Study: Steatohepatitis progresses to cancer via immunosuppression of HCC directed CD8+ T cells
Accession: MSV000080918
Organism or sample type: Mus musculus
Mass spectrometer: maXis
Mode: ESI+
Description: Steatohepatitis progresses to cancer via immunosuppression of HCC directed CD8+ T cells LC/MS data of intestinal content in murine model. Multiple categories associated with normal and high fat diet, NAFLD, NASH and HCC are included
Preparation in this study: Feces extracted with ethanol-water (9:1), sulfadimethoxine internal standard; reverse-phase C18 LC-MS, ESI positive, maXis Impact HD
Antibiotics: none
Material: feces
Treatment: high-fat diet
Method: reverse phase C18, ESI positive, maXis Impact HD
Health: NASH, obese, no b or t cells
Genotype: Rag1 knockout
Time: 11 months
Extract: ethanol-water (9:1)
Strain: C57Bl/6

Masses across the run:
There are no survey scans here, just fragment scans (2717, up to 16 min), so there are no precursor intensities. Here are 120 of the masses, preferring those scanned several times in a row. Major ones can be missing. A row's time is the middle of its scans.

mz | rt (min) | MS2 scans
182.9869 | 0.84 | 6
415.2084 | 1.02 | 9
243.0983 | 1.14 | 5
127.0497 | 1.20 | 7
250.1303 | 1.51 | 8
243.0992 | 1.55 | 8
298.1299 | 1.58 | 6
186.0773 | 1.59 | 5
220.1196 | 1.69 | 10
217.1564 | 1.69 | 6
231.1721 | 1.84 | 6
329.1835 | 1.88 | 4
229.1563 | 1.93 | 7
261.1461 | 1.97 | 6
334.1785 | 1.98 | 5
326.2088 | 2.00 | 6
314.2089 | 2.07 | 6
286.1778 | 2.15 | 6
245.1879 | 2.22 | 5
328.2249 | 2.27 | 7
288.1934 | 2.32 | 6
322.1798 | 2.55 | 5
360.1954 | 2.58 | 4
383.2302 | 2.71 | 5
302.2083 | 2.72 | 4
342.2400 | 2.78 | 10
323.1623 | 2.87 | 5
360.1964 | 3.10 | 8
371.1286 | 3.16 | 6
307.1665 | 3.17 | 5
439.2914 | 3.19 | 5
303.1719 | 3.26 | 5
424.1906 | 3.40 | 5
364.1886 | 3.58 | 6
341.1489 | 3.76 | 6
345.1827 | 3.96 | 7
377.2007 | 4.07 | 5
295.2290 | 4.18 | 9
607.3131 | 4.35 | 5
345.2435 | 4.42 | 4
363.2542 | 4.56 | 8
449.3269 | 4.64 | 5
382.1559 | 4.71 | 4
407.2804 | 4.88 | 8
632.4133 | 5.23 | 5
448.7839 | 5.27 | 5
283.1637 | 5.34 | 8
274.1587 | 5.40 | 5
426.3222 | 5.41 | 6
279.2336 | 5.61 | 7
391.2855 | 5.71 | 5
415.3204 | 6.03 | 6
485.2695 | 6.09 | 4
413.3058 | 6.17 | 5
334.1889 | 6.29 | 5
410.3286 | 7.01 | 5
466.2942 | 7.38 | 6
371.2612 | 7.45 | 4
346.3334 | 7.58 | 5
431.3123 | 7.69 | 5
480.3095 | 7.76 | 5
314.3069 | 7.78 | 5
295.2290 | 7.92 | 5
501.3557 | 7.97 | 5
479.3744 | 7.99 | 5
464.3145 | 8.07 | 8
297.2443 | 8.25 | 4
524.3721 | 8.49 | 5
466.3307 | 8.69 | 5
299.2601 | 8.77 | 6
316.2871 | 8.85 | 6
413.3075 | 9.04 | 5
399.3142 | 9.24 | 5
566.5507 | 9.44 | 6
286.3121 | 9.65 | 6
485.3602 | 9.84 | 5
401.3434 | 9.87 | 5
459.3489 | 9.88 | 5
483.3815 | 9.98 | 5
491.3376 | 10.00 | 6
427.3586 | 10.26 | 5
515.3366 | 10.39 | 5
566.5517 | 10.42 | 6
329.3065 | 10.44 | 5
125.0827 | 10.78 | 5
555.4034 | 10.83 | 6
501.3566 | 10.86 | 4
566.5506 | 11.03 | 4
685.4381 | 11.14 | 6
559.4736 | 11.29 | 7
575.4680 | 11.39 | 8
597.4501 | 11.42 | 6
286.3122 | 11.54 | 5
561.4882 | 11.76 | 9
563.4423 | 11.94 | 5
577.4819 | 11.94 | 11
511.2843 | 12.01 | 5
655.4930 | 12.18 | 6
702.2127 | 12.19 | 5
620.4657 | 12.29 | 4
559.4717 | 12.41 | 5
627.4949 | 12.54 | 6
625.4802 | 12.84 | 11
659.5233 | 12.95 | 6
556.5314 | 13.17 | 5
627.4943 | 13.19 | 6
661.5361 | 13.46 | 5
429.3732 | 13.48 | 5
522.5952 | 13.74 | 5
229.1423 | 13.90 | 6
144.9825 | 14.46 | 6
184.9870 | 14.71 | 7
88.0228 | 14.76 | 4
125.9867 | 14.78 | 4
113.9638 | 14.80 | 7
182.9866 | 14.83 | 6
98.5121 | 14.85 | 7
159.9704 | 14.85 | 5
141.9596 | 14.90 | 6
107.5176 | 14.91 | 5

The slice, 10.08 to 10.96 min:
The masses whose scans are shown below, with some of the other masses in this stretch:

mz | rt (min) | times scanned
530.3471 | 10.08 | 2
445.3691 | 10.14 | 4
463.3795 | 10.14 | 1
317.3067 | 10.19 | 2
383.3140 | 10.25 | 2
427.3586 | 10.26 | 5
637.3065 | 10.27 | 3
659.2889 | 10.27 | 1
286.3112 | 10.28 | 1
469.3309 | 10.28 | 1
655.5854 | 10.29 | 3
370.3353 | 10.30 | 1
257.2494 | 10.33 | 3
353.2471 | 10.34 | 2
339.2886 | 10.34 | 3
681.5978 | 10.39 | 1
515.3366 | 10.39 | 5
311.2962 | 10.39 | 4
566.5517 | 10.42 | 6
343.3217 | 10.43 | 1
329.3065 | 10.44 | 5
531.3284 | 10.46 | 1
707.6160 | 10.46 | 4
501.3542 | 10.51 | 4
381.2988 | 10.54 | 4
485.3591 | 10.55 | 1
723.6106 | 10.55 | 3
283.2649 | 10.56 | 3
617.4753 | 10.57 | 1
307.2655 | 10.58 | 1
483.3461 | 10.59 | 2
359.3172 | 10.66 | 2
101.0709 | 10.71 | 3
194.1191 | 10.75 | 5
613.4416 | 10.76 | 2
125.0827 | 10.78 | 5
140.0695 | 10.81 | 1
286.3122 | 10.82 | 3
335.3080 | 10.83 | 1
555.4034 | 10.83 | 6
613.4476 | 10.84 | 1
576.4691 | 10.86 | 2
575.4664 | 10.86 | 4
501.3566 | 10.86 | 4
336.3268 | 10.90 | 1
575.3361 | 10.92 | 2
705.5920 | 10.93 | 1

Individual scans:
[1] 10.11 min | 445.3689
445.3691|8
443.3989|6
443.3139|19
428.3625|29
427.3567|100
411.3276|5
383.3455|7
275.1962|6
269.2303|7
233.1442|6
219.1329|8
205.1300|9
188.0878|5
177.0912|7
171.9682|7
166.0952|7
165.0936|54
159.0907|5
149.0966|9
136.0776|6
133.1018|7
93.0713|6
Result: Ion C29H49O3+, likely [M+H]+ of C29H48O3; structure open.

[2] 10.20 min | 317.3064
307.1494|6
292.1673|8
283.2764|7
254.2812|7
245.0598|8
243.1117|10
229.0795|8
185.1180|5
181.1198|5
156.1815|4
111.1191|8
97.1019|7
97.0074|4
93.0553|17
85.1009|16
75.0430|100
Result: Tentatively the lipid MG O-16:0 (C19H40O3, [M+H]+). A better scan would help confirm this. (p = 0.54).
Annotated peaks:
- 75.0430: C3H7O2+
- 85.1009: C6H13+
- 93.0553: C3H9O3+
- 97.1019: C7H13+

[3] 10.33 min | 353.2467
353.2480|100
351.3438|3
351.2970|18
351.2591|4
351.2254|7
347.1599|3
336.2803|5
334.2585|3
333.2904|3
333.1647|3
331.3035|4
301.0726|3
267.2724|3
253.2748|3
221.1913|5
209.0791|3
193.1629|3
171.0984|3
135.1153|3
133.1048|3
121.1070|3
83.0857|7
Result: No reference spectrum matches. Formula: undetermined. Small ions: 83.0857 C6H11+.

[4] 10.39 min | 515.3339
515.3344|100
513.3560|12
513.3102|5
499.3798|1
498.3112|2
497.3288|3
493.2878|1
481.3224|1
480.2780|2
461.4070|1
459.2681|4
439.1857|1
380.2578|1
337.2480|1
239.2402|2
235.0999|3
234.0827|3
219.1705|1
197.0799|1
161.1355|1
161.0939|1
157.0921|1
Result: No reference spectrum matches. Formula: undetermined. Neutral losses: C4H8 to 459.2681.

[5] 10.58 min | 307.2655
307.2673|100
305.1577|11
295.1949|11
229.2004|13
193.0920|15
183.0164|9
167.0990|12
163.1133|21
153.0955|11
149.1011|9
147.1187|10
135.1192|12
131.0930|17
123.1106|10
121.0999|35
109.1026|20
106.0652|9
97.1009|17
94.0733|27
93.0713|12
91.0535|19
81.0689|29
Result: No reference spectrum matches. Formula: undetermined. Small ions: 109.1026 C8H13+, 97.1009 C7H13+, 93.0713 C7H9+.

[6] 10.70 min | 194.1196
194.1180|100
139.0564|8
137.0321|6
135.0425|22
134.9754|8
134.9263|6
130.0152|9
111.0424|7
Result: Composition C11H16NO2+; not identified further. A better scan would help confirm this.

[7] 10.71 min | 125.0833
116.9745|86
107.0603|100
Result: Tentative composition C5H9N4+. A better scan would help confirm this.

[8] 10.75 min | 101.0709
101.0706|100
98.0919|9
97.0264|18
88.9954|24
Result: Tentative composition C4H9N2O+.

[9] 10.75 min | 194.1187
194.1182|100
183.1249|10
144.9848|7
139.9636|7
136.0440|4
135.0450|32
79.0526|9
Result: Tentative composition C11H16NO2+. (p = 0.68).
Annotated peaks:
- 79.0526: C6H7+
- 135.0450: C8H7O2+
- 194.1182: C11H16NO2+ precursor

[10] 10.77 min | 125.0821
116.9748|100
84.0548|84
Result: Composition C5H9N4+; not identified further. A better scan would help confirm this.

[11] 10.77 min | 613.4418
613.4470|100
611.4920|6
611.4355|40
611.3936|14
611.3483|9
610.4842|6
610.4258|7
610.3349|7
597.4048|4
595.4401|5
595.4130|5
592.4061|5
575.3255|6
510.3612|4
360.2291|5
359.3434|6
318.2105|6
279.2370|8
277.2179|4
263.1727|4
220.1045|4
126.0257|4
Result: Tentative composition C38H61O6+. A better scan would help confirm this.

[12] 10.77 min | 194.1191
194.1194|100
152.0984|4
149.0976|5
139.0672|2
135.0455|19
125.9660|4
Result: Tentative composition C11H16NO2+. A better scan would help confirm this. (p = 0.85).
Annotated peaks:
- 135.0455: C8H7O2+
- 149.0976: C10H13O+
- 194.1194: C11H16NO2+ precursor

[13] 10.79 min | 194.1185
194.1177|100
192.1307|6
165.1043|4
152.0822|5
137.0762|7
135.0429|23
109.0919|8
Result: Tentative composition C11H16NO2+. A better scan would help confirm this. (p = 0.84).
Annotated peaks:
- 135.0429: C8H7O2+
- 194.1177: C11H16NO2+ precursor

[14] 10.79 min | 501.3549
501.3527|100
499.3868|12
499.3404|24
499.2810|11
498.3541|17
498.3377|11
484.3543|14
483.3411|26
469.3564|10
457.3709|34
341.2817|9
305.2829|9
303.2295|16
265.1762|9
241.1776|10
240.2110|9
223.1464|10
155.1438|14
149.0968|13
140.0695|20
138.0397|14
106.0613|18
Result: Tentative composition C31H49O5+. A better scan would help confirm this.

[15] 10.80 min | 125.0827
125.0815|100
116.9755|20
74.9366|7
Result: Tentative composition C5H9N4+. A better scan would help confirm this.

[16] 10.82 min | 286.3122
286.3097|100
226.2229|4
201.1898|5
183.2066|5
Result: Tentative composition C18H40NO+. A better scan would help confirm this.

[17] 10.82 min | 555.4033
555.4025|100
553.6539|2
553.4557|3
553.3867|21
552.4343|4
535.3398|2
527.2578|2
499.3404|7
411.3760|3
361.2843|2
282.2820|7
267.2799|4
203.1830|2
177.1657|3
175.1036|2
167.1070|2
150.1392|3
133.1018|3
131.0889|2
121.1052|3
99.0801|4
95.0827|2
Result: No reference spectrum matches. Formula: undetermined. Neutral losses: C4H8 to 499.3404. Small ions: 133.1018 C10H13+.

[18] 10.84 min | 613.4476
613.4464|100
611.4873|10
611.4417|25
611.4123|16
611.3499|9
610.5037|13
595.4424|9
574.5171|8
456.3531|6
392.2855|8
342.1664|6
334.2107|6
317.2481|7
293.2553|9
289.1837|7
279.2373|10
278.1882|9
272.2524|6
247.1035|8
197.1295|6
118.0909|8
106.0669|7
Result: Tentative composition C38H61O6+. A better scan would help confirm this.

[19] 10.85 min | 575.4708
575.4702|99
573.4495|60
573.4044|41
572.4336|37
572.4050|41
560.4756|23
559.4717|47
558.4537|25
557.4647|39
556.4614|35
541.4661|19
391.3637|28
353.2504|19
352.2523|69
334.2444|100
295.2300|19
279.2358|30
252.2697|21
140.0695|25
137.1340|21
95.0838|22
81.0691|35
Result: Composition C36H63O5+; not identified further. A better scan would help confirm this. Some main peaks are unassigned, so the spectrum may be mixed.

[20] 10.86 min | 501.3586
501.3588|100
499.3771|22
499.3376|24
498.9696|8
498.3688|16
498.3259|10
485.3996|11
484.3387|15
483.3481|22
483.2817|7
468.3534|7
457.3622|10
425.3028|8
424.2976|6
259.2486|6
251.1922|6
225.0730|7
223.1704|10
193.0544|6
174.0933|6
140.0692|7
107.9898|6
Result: Tentative composition C31H49O5+. A better scan would help confirm this.

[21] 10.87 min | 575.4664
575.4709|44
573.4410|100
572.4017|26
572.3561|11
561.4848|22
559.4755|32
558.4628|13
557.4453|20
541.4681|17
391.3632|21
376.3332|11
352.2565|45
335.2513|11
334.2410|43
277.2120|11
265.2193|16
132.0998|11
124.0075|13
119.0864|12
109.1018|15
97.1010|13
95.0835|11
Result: Tentative composition C36H63O5+. A better scan would help confirm this. Some main peaks are unassigned, so the spectrum may be mixed.

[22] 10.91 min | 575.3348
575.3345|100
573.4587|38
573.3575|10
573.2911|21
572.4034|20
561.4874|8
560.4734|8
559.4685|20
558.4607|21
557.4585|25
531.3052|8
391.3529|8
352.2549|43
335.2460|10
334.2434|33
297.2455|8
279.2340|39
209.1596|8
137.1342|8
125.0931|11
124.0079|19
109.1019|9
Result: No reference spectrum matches. Formula: undetermined. Small ions: 109.1019 C8H13+.

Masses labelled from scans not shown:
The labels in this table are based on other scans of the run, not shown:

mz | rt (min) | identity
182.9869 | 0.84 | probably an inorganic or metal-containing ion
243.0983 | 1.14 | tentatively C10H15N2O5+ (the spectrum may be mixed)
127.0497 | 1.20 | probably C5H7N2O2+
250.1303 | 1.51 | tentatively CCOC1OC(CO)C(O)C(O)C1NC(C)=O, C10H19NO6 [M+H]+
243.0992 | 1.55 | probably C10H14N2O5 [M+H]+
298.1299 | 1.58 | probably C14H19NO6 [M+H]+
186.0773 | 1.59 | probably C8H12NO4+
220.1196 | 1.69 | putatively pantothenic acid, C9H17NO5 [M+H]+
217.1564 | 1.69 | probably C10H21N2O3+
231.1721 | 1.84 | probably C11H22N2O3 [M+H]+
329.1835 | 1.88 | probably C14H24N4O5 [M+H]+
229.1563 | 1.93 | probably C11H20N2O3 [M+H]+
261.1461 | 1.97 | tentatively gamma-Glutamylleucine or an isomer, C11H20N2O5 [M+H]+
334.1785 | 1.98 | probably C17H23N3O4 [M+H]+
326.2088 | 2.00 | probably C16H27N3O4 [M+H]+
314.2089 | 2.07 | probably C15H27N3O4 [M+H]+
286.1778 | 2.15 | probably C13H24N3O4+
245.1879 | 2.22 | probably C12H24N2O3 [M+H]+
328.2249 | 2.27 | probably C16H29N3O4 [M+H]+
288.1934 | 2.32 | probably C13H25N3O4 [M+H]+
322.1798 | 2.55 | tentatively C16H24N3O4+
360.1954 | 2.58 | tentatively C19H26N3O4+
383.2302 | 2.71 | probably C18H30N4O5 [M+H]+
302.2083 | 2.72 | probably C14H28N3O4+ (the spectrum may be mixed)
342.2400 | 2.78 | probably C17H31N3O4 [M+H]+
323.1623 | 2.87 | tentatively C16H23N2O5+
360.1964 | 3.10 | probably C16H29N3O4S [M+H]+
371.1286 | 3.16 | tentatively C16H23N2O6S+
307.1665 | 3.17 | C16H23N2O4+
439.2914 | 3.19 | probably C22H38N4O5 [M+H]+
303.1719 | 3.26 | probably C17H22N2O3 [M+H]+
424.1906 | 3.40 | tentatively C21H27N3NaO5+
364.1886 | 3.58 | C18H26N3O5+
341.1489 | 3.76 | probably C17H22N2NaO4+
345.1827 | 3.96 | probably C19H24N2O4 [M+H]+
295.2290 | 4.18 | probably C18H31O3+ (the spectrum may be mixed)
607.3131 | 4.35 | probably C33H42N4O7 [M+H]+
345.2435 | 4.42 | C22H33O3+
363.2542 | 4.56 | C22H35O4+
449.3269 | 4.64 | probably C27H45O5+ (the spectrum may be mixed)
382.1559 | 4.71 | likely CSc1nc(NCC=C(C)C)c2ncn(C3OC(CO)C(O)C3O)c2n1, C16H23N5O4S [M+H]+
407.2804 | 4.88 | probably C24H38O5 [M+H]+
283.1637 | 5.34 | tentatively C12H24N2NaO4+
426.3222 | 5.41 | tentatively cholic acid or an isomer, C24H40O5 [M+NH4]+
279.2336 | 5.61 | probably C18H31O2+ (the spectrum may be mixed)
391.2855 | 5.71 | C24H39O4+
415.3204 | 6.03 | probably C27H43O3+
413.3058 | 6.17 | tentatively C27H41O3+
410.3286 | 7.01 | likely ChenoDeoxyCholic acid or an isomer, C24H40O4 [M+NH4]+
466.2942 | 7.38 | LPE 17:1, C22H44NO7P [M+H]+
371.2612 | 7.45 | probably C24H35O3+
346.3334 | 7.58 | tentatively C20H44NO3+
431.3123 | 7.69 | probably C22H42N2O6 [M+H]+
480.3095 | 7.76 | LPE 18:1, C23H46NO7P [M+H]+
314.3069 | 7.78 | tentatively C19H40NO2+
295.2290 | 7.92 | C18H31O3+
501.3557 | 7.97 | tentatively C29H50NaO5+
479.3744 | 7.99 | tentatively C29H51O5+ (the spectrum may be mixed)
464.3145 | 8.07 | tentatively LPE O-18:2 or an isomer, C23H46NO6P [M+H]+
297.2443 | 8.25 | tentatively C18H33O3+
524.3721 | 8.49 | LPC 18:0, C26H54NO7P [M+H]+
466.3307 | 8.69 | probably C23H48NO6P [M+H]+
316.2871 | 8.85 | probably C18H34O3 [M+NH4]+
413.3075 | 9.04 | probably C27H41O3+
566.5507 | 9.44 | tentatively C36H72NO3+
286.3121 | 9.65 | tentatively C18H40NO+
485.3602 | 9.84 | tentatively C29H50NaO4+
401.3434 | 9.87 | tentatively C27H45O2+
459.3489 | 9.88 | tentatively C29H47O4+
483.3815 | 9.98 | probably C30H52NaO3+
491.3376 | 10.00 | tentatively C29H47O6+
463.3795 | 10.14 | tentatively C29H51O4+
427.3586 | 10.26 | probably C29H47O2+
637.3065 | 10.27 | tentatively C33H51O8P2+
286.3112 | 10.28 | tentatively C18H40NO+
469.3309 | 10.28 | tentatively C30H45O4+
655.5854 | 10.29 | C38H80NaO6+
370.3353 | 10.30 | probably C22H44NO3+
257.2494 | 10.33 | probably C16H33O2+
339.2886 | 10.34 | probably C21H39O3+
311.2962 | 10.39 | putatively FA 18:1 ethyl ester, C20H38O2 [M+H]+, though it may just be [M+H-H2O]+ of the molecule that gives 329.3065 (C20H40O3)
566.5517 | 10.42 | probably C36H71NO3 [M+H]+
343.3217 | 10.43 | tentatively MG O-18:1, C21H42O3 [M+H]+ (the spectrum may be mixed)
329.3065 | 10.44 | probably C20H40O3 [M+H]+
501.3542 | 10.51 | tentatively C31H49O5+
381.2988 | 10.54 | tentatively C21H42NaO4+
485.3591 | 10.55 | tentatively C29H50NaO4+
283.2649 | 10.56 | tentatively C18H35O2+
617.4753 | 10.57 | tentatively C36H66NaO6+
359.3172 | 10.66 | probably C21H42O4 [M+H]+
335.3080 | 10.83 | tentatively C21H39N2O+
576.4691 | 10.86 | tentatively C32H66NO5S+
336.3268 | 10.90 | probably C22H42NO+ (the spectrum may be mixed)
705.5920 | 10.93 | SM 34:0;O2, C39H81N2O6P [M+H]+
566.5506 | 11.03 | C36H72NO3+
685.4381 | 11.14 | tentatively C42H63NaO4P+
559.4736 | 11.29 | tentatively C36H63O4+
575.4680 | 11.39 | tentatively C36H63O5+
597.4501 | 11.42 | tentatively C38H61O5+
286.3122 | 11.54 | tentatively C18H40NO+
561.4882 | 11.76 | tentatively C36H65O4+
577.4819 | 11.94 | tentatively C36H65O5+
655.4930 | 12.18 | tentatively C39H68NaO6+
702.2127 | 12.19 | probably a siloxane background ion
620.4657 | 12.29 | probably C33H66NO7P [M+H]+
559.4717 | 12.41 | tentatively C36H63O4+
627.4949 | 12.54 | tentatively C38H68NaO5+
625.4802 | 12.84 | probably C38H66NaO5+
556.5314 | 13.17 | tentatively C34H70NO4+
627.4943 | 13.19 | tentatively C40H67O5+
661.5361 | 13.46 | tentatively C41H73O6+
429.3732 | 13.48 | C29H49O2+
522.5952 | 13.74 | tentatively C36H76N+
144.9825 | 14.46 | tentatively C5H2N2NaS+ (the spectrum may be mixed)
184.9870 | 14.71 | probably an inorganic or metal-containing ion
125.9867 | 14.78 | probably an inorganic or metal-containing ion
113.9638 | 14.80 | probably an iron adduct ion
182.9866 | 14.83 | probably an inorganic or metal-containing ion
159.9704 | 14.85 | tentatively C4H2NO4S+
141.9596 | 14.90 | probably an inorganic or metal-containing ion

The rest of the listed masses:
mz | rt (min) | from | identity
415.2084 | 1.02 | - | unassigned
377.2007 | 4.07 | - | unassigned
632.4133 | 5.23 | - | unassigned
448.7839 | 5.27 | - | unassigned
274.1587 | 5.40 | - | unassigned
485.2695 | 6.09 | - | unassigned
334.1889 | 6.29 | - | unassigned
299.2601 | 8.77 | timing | probably [M+H]+ of the molecule that gives 316.2871 (C18H34O3)
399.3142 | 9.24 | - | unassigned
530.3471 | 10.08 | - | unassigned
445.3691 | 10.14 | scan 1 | probably C29H48O3 [M+H]+
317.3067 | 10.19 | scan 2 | tentatively MG O-16:0, C19H40O3 [M+H]+
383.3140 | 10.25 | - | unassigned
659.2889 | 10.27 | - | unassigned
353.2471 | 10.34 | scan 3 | unassigned
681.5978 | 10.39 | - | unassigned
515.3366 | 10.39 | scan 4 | unassigned
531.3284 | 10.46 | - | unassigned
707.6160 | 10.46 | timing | probably [2M+Na]+ of the molecule that gives 343.3217 (tentatively MG O-18:1)
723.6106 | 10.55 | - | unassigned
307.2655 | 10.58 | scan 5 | unassigned
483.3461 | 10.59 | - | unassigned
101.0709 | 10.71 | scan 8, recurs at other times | tentatively C4H9N2O+ (perhaps background, or a peak's tail)
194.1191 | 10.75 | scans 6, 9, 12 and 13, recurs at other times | probably C11H16NO2+ (perhaps background, or a peak's tail)
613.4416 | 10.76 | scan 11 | tentatively C38H61O6+
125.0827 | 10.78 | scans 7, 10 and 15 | tentatively C5H9N4+
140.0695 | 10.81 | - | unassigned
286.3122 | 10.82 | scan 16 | tentatively C18H40NO+
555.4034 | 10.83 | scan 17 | unassigned
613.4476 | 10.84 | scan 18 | tentatively C38H61O6+
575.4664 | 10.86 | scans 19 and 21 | probably C36H63O5+ (the spectrum may be mixed)
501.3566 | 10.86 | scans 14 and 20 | tentatively C31H49O5+
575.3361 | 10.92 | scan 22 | unassigned
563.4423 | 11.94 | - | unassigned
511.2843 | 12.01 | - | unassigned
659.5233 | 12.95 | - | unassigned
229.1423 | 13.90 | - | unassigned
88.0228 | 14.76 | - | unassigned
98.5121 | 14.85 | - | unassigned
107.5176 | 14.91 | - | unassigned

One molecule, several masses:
- At 8.85 min, 2 masses probably come from one molecule, C18H34O3: 316.2871 [M+NH4]+ and 299.2601 [M+H]+.
- At 10.43 min, 2 masses probably come from one molecule, tentatively MG O-18:1 (C21H42O3): 343.3217 [M+H]+ and 707.6160 [2M+Na]+.